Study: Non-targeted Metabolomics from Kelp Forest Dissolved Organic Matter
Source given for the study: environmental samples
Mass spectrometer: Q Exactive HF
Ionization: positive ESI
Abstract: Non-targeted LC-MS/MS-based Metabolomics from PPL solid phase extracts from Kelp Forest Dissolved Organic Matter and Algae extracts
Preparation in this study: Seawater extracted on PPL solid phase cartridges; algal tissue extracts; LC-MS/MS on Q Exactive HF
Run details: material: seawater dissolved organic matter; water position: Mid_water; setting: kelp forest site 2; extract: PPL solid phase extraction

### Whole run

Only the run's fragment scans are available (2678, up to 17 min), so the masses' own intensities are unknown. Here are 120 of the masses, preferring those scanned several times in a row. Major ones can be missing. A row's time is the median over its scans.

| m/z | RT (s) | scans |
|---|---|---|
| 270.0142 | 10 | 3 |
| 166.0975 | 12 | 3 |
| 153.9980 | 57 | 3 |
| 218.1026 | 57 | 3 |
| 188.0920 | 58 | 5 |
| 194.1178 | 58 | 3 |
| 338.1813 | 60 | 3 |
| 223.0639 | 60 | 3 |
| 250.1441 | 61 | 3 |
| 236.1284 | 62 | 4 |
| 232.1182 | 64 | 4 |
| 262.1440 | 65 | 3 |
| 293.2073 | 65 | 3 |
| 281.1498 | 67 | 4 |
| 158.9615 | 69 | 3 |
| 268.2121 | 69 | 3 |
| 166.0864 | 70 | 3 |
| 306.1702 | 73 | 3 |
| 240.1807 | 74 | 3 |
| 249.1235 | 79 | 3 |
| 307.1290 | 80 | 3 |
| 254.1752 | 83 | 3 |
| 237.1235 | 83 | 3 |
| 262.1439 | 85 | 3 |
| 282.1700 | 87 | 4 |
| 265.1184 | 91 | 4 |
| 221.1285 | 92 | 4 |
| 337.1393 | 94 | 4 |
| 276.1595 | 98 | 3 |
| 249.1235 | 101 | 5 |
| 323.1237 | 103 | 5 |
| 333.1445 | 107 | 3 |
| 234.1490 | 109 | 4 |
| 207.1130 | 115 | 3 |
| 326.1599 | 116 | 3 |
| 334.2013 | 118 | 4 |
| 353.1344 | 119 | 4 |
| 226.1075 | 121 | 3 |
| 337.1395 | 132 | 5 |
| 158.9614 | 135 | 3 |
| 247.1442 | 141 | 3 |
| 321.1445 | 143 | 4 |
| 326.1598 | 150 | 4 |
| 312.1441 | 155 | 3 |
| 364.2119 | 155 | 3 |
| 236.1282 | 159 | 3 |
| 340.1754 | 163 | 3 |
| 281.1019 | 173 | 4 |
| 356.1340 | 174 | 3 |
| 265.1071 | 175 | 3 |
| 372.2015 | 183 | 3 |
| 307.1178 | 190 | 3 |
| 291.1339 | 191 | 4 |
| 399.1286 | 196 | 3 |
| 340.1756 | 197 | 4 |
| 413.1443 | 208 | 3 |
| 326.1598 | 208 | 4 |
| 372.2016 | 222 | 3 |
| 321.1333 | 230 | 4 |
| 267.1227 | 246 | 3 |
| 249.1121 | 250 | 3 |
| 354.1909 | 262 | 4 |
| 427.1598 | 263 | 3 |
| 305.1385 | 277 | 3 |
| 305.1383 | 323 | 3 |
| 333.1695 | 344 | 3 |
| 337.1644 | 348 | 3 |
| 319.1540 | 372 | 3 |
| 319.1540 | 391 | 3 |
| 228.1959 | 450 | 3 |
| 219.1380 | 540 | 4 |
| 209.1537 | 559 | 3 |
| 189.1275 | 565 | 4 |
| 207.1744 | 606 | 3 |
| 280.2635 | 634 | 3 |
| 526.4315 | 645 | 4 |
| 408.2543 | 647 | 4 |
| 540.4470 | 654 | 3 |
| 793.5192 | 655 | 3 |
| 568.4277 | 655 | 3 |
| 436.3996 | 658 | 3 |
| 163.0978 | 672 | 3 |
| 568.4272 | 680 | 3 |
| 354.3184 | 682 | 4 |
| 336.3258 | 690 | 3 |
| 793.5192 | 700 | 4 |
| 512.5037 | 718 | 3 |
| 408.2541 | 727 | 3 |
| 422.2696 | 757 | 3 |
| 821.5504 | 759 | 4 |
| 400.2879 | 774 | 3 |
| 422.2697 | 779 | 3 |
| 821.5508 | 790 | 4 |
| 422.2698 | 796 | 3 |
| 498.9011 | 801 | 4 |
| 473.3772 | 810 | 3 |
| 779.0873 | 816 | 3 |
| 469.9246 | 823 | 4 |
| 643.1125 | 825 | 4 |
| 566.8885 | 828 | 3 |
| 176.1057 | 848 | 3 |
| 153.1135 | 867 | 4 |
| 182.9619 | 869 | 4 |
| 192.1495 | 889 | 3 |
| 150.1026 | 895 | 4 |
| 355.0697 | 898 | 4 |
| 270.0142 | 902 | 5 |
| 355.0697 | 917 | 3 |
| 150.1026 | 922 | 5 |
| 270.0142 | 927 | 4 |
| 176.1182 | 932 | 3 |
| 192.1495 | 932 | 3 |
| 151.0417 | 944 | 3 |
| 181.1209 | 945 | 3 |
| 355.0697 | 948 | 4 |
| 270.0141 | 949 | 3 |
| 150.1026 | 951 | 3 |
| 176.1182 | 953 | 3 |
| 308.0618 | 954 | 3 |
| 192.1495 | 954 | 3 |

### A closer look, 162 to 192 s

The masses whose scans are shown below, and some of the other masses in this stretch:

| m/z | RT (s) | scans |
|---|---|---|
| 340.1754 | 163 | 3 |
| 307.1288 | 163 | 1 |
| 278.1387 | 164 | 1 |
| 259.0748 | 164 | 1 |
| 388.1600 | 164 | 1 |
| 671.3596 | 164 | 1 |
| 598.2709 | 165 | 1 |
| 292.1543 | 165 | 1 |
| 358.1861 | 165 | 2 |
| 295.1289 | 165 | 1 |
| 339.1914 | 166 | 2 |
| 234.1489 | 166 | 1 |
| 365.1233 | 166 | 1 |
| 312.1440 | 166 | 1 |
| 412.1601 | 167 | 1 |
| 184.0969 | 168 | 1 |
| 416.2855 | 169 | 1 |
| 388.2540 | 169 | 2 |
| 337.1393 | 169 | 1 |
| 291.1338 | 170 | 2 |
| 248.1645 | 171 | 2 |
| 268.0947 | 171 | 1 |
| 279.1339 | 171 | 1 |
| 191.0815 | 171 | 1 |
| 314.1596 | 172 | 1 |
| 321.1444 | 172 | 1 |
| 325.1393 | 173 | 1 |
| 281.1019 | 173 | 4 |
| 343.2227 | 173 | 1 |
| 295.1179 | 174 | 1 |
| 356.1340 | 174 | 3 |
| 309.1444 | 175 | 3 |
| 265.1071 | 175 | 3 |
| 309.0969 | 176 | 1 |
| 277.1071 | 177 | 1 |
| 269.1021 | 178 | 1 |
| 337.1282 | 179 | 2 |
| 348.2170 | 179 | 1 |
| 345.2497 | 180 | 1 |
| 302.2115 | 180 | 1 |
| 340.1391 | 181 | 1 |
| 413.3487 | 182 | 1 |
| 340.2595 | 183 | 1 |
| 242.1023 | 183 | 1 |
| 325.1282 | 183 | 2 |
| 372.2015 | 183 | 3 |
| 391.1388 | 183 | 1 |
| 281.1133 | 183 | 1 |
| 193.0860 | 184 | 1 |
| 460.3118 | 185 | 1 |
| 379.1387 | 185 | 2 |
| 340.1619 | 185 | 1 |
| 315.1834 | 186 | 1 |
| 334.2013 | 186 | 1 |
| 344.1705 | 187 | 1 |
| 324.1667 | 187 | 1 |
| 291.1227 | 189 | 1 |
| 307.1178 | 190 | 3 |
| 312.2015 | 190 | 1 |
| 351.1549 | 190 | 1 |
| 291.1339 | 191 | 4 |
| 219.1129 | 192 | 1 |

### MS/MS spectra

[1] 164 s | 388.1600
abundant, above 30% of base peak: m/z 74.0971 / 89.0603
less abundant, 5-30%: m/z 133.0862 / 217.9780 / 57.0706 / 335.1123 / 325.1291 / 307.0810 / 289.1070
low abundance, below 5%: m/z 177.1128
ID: The ion is C17H26NO9+. (p = 0.95).
Fragment ions: 57.0706 C4H9+; 89.0603 C4H9O2+; 133.0862 C6H13O3+; 177.1128 C8H17O4+; 289.1070 C16H17O5+; 307.0810 C15H15O7+; 325.1291 C16H21O7+ loss of CH5NO2; 335.1123 C17H19O7+ loss of 2 H2O + NH3

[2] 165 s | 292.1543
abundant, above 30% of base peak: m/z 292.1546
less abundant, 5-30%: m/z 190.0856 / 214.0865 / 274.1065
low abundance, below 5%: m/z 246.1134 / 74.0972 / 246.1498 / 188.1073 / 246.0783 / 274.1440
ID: The ion is C16H22NO4+. (p = 0.99).
Fragment ions: 74.0972 C4H12N+; 188.1073 C12H14NO+ loss of C4H8O3; 214.0865 C13H12NO2+; 246.1134 C14H16NO3+ loss of C2H6O; 246.1498 C15H20NO2+ loss of CH2O2; 274.1440 C16H20NO3+ loss of H2O; 292.1546 C16H22NO4+ precursor

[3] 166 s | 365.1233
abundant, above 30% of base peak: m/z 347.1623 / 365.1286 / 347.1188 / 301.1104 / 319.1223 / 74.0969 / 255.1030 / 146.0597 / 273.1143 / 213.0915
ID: C18H21O8+; most likely C18H20O8 as [M+H]+. No structure assigned. (p = 0.82).
Fragment ions: 213.0915 C14H13O2+ loss of C4H8O6; 255.1030 C16H15O3+ loss of C2H6O5

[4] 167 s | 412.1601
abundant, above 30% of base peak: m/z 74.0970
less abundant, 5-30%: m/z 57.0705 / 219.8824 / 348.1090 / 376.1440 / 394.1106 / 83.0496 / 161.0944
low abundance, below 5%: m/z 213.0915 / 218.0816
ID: Ion formula probably C19H26NO9+. This ion alone may not settle the call. (p = 0.68).
Fragment ions: 57.0705 C4H9+; 74.0970 C4H12N+; 83.0496 C5H7O+; 213.0915 C14H13O2+ loss of C5H13NO7; 218.0816 C12H12NO3+ loss of C7H14O6; 348.1090 C17H18NO7+

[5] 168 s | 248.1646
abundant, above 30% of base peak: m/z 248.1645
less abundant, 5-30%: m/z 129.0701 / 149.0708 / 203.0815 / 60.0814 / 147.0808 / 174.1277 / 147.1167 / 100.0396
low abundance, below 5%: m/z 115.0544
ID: The ion is C15H22NO2+. (p = 0.99).
Fragment ions: 60.0814 C3H10N+ loss of C12H12O2; 100.0396 C4H6NO2+ loss of C11H16; 115.0544 C9H7+ loss of C6H15NO2; 129.0701 C10H9+ loss of C5H13NO2; 147.0808 C10H11O+ loss of C5H11NO; 147.1167 C11H15+ loss of C4H7NO2; 174.1277 C12H16N+ loss of C3H6O2; 248.1645 C15H22NO2+ precursor

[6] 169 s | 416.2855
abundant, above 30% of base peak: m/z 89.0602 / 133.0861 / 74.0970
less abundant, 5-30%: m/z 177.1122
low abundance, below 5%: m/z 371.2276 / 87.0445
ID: Ion formula probably C18H42NO9+. (p = 0.57).
Fragment ions: 87.0445 C4H7O2+; 89.0602 C4H9O2+; 133.0861 C6H13O3+; 177.1122 C8H17O4+; 371.2276 C16H35O9+ loss of C2H7N

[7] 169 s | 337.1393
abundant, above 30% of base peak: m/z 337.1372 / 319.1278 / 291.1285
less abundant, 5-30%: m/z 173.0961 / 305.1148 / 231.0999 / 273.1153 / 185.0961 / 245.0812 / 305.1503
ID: Neutral losses: CH4O to 305.1148. Fragments with one fitting formula: 173.0961 C12H13O+.

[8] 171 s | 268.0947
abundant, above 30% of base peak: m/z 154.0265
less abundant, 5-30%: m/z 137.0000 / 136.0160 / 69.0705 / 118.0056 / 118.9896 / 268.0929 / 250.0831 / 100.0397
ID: Probably not a sample metabolite as such: calcium adduct ion, CaC7H20N2O6+. (p = 0.55)

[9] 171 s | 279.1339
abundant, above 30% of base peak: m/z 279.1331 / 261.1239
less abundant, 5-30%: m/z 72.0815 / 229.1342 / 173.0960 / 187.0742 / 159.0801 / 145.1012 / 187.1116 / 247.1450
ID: Ion formula probably C14H19N2O4+. This scan alone may not settle the call. (p = 0.86).
Fragment ions: 72.0815 C4H10N+; 145.1012 C11H13+ loss of C3H6N2O4; 159.0801 C11H11O+ loss of C3H8N2O3; 173.0960 C12H13O+ loss of C2H6N2O3; 187.1116 C13H15O+ loss of CH4N2O3; 261.1239 C14H17N2O3+ loss of H2O; 279.1331 C14H19N2O4+ precursor

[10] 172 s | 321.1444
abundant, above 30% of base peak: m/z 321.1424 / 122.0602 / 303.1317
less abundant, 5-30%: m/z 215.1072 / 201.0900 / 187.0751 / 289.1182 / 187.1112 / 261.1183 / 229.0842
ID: Neutral losses: CH4O to 289.1182. Fragments with one fitting formula: 122.0602 C7H8NO+.

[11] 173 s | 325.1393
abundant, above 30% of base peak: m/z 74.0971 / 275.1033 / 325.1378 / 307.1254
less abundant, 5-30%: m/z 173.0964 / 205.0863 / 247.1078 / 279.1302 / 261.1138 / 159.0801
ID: Ion formula probably C15H21N2O6+. (p = 0.72).
Fragment ions: 74.0971 C4H12N+; 159.0801 C11H11O+ loss of C4H10N2O5; 173.0964 C12H13O+ loss of C3H8N2O5; 205.0863 C12H13O3+ loss of C3H8N2O3; 247.1078 C13H15N2O3+ loss of C2H6O3; 275.1033 C14H15N2O4+; 325.1378 C15H21N2O6+ precursor

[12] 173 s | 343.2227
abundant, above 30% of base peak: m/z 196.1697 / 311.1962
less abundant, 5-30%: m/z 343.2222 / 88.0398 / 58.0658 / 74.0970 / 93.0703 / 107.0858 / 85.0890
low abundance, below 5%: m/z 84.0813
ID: Ion formula probably C17H31N2O5+. This spectrum alone may not be enough to confirm it. (p = 0.68).
Fragment ions: 58.0658 C3H8N+; 74.0970 C4H12N+; 84.0813 C5H10N+; 88.0398 C3H6NO2+; 93.0703 C7H9+; 107.0858 C8H11+; 196.1697 C12H22NO+ loss of C5H9NO4; 343.2222 C17H31N2O5+ precursor

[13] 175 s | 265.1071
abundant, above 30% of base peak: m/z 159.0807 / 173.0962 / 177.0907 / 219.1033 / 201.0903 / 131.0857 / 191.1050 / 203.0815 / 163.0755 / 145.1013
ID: Neutral losses: CH2O2 to 219.1033, CH2O2 + H2O to 201.0903. Fragments with one fitting formula: 145.1013 C11H13+, 131.0857 C10H11+.

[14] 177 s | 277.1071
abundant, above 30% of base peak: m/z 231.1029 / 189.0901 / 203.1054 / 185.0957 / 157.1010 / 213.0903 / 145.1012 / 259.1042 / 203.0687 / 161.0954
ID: Neutral losses: CH2O2 to 231.1029. Fragments with one fitting formula: 145.1012 C11H13+.

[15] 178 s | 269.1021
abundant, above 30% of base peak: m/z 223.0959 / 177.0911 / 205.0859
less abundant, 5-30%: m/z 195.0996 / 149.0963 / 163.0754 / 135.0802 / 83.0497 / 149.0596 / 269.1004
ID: C13H17O6+; most likely C13H16O6 as [M+H]+. No structure assigned. (p = 0.86).
Fragment ions: 83.0497 C5H7O+ loss of C8H10O5; 135.0802 C9H11O+ loss of C4H6O5; 149.0596 C9H9O2+ loss of C4H8O4; 149.0963 C10H13O+ loss of C3H4O5; 163.0754 C10H11O2+ loss of C3H6O4; 177.0911 C11H13O2+ loss of C2H4O4; 205.0859 C12H13O3+ loss of CH2O2 + H2O; 269.1004 C13H17O6+ precursor

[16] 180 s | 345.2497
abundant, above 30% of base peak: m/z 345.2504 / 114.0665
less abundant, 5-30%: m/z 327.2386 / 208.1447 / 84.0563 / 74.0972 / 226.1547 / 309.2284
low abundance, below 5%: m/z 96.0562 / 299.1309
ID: Ion formula probably C16H33N4O4+. (p = 0.59).
Fragment ions: 74.0972 C4H12N+; 84.0563 C3H6N3+; 96.0562 C4H6N3+; 114.0665 C4H8N3O+; 226.1547 C11H20N3O2+ loss of C5H13NO2; 309.2284 C16H29N4O2+ loss of 2 H2O; 345.2504 C16H33N4O4+ precursor

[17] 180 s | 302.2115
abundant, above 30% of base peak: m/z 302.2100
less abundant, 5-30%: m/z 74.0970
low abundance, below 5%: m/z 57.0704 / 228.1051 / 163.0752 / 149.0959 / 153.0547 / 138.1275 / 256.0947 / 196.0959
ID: Tentative formulas, best first: C19H28NO2+ 0.75. Top candidate: [M+H]+ of C19H27NO2. Assuming C19H28NO2+: assigned ions: 163.0752 C10H11O2+, 149.0959 C10H13O+, 138.1275 C9H16N+, 74.0970 C4H12N+, 57.0704 C4H9+.

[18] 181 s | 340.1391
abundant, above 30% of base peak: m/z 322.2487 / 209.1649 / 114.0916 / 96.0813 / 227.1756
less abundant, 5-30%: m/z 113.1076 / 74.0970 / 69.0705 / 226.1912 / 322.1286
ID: Ion formula probably C16H22NO7+. This scan alone may not settle the call. Some main peaks are unassigned, so the spectrum may be mixed.

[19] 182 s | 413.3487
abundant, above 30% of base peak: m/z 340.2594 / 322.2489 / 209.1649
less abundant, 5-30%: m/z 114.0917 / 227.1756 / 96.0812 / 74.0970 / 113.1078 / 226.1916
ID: Fragments with one fitting formula: 114.0917 C6H12NO+, 113.1078 C6H13N2+, 96.0812 C6H10N+, 74.0970 C4H12N+. Tentative formulas, best first: C22H45N4O3+ 0.41.

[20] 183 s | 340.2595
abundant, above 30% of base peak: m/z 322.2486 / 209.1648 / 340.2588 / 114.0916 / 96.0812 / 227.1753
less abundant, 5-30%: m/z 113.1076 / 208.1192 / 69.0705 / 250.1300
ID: The ion is C18H34N3O3+. (p = 0.99). Likely class: Lactams.
Fragment ions: 69.0705 C5H9+; 96.0812 C6H10N+; 113.1076 C6H13N2+; 114.0916 C6H12NO+; 209.1648 C12H21N2O+ loss of C6H13NO2; 227.1753 C12H23N2O2+ loss of C6H11NO; 340.2588 C18H34N3O3+ precursor

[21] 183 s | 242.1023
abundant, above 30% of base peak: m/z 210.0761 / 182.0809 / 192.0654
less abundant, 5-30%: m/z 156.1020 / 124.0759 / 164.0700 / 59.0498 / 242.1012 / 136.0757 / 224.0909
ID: C11H16NO5+; most likely C11H15NO5 as [M+H]+. No structure assigned. (p = 0.86).
Fragment ions: 59.0498 C3H7O+ loss of C8H9NO4; 124.0759 C7H10NO+ loss of C4H6O4; 136.0757 C8H10NO+ loss of C3H6O4; 156.1020 C8H14NO2+ loss of C3H2O3; 182.0809 C9H12NO3+ loss of C2H4O2; 192.0654 C10H10NO3+; 210.0761 C10H12NO4+ loss of CH4O; 242.1012 C11H16NO5+ precursor

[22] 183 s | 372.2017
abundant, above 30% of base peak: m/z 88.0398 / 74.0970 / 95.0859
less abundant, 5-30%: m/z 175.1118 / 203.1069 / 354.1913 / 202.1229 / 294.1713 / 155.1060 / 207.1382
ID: Ion formula probably C18H30NO7+. (p = 0.90).
Fragment ions: 74.0970 C4H12N+; 88.0398 C3H6NO2+; 95.0859 C7H11+; 175.1118 C12H15O+ loss of C6H15NO6; 202.1229 C13H16NO+; 203.1069 C13H15O2+; 207.1382 C13H19O2+ loss of C5H11NO5; 294.1713 C16H24NO4+ loss of C2H6O3; 354.1913 C18H28NO6+ loss of H2O

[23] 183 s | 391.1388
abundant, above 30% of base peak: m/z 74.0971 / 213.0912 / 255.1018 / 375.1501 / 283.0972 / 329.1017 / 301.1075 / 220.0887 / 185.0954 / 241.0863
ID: C20H23O8+; most likely C20H22O8 as [M+H]+. No structure assigned. (p = 0.74).
Fragment ions: 213.0912 C14H13O2+ loss of C6H10O6; 220.0887 C16H12O+•; 241.0863 C15H13O3+ loss of C5H10O5; 255.1018 C16H15O3+ loss of C4H8O5; 283.0972 C17H15O4+ loss of C3H8O4; 301.1075 C17H17O5+ loss of C3H6O3

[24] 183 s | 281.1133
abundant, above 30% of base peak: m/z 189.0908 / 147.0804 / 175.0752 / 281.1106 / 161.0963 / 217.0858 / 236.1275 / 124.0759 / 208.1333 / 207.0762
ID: Ion formula probably C13H17N2O5+. (p = 0.57).
Fragment ions: 124.0759 C7H10NO+ loss of C6H7NO4; 147.0804 C10H11O+ loss of C3H6N2O4; 161.0963 C11H13O+ loss of C2H4N2O4; 175.0752 C11H11O2+ loss of C2H6N2O3; 189.0908 C12H13O2+ loss of CH4N2O3; 207.0762 C10H11N2O3+ loss of C3H6O2; 281.1106 C13H17N2O5+ precursor

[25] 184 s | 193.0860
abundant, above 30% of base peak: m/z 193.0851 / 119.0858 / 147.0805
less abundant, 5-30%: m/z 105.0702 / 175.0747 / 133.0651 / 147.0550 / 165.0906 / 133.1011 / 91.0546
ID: The ion is C11H13O3+. (p = 1.00).
Fragment ions: 91.0546 C7H7+ loss of C4H6O3; 105.0702 C8H9+ loss of C3H4O3; 119.0858 C9H11+ loss of C2H2O3; 133.0651 C9H9O+ loss of C2H4O2; 147.0805 C10H11O+ loss of CH2O2; 165.0906 C10H13O2+ loss of CO; 193.0851 C11H13O3+ precursor

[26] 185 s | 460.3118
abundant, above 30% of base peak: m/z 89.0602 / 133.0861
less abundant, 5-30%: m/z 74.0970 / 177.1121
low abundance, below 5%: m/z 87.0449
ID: Ion formula probably C20H46NO10+. (p = 0.57).
Fragment ions: 87.0449 C4H7O2+; 89.0602 C4H9O2+; 133.0861 C6H13O3+; 177.1121 C8H17O4+

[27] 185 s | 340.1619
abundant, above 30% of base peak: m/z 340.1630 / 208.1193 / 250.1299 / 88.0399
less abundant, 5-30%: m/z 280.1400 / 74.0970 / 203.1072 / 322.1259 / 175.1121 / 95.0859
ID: Neutral losses: C5H8O4 to 208.1193. Fragments with one fitting formula: 95.0859 C7H11+, 88.0399 C3H6NO2+, 74.0970 C4H12N+.

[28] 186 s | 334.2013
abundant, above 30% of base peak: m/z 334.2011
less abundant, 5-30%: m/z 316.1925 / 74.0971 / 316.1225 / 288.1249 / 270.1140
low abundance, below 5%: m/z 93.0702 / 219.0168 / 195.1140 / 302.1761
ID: The ion is C19H28NO4+.

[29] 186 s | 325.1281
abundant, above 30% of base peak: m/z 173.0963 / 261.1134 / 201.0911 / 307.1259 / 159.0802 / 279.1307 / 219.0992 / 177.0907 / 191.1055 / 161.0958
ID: C16H21O7+; most likely C16H20O7 as [M+H]+. No structure assigned. This scan alone may not settle the call. (p = 0.80).
Fragment ions: 159.0802 C11H11O+ loss of C5H10O6; 161.0958 C11H13O+ loss of C5H8O6; 173.0963 C12H13O+ loss of C4H8O6; 177.0907 C11H13O2+ loss of C5H8O5; 201.0911 C13H13O2+ loss of C3H8O5; 261.1134 C15H17O4+ loss of CH2O2 + H2O

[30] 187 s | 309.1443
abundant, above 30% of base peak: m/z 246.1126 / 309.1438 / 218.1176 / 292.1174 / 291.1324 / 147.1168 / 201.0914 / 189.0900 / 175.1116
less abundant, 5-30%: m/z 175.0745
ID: The ion is C15H21N2O5+. (p = 0.99).
Fragment ions: 147.1168 C11H15+ loss of C4H6N2O5; 175.1116 C12H15O+ loss of C3H6N2O4; 201.0914 C13H13O2+ loss of C2H8N2O3; 218.1176 C13H16NO2+ loss of C2H5NO3; 246.1126 C14H16NO3+ loss of CH5NO2; 309.1438 C15H21N2O5+ precursor

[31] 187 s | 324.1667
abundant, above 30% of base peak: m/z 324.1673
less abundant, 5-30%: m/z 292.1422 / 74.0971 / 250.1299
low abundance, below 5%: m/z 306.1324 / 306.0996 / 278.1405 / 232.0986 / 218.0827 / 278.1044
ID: Neutral losses: CH4O to 292.1422. Fragments with one fitting formula: 74.0971 C4H12N+.

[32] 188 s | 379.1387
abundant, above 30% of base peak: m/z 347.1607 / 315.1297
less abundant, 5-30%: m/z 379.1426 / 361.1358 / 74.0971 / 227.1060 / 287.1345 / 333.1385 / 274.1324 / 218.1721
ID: C19H23O8+; most likely C19H22O8 as [M+H]+. No structure assigned. Some main peaks are unassigned, so the spectrum may be mixed.

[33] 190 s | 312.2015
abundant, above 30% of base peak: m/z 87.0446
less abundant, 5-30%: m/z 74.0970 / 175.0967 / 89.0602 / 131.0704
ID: C13H30NO7+; most likely C13H26O7 as [M+NH4]+. No structure assigned. (p = 0.99).
Fragment ions: 87.0446 C4H7O2+; 89.0602 C4H9O2+; 131.0704 C6H11O3+

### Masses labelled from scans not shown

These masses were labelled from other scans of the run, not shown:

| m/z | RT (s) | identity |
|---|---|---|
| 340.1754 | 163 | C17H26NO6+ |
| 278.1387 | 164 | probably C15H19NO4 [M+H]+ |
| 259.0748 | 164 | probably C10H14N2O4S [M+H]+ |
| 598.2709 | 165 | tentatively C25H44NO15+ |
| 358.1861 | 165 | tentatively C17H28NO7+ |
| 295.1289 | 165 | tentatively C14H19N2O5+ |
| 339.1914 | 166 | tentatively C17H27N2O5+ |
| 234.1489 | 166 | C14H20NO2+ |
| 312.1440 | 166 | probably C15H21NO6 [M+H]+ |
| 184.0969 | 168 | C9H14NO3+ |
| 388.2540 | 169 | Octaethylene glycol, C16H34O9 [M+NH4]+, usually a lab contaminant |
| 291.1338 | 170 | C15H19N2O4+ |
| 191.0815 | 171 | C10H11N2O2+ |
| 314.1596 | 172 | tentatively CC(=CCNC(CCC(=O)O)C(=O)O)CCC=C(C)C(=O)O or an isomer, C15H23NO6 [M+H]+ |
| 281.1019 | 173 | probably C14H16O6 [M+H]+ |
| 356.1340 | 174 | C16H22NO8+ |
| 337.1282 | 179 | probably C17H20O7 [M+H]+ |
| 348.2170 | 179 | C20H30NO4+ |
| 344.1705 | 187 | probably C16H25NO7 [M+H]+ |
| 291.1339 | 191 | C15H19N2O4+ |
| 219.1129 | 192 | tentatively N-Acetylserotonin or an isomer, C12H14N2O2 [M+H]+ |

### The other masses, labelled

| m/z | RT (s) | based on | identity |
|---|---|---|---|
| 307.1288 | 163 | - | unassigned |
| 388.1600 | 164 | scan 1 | C17H26NO9+ |
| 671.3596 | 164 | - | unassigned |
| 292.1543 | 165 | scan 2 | C16H22NO4+ |
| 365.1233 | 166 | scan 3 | probably C18H20O8 [M+H]+ |
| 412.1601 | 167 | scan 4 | tentatively C19H26NO9+ |
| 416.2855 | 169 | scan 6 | tentatively C18H42NO9+, in a PEG-type series, so probably a contaminant |
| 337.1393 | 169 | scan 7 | unassigned |
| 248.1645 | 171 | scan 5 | C15H22NO2+ |
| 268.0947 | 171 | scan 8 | probably a calcium adduct ion |
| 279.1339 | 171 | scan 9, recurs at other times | tentatively C14H19N2O4+ (perhaps background, or a peak's tail) |
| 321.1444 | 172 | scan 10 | unassigned |
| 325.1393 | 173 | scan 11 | tentatively C15H21N2O6+ |
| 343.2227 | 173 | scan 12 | tentatively C17H31N2O5+ |
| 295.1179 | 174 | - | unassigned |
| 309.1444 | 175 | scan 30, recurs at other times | C15H21N2O5+ (perhaps background, or a peak's tail) |
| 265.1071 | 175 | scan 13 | unassigned |
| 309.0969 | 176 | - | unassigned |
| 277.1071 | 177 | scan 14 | unassigned |
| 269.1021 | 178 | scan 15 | probably C13H16O6 [M+H]+ |
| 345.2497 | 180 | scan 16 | tentatively C16H33N4O4+ |
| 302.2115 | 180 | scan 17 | unassigned |
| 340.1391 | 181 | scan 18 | tentatively C16H22NO7+ (the spectrum may be mixed) |
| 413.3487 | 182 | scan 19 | unassigned |
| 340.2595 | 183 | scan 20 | C18H34N3O3+ |
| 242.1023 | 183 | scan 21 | probably C11H15NO5 [M+H]+ |
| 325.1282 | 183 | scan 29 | probably C16H20O7 [M+H]+ |
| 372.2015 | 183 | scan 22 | tentatively C18H30NO7+ |
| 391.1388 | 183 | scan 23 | probably C20H22O8 [M+H]+ |
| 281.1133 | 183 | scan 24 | tentatively C13H17N2O5+ |
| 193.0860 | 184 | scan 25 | C11H13O3+ |
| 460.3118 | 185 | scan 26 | tentatively C20H46NO10+, in a PEG-type series, so probably a contaminant |
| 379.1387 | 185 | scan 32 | probably C19H22O8 [M+H]+ (the spectrum may be mixed) |
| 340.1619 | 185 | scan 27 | unassigned |
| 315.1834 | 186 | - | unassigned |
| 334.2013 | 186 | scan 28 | probably C19H28NO4+ |
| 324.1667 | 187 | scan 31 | unassigned |
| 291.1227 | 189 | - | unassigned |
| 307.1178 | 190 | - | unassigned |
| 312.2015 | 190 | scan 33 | probably C13H26O7 [M+NH4]+ |
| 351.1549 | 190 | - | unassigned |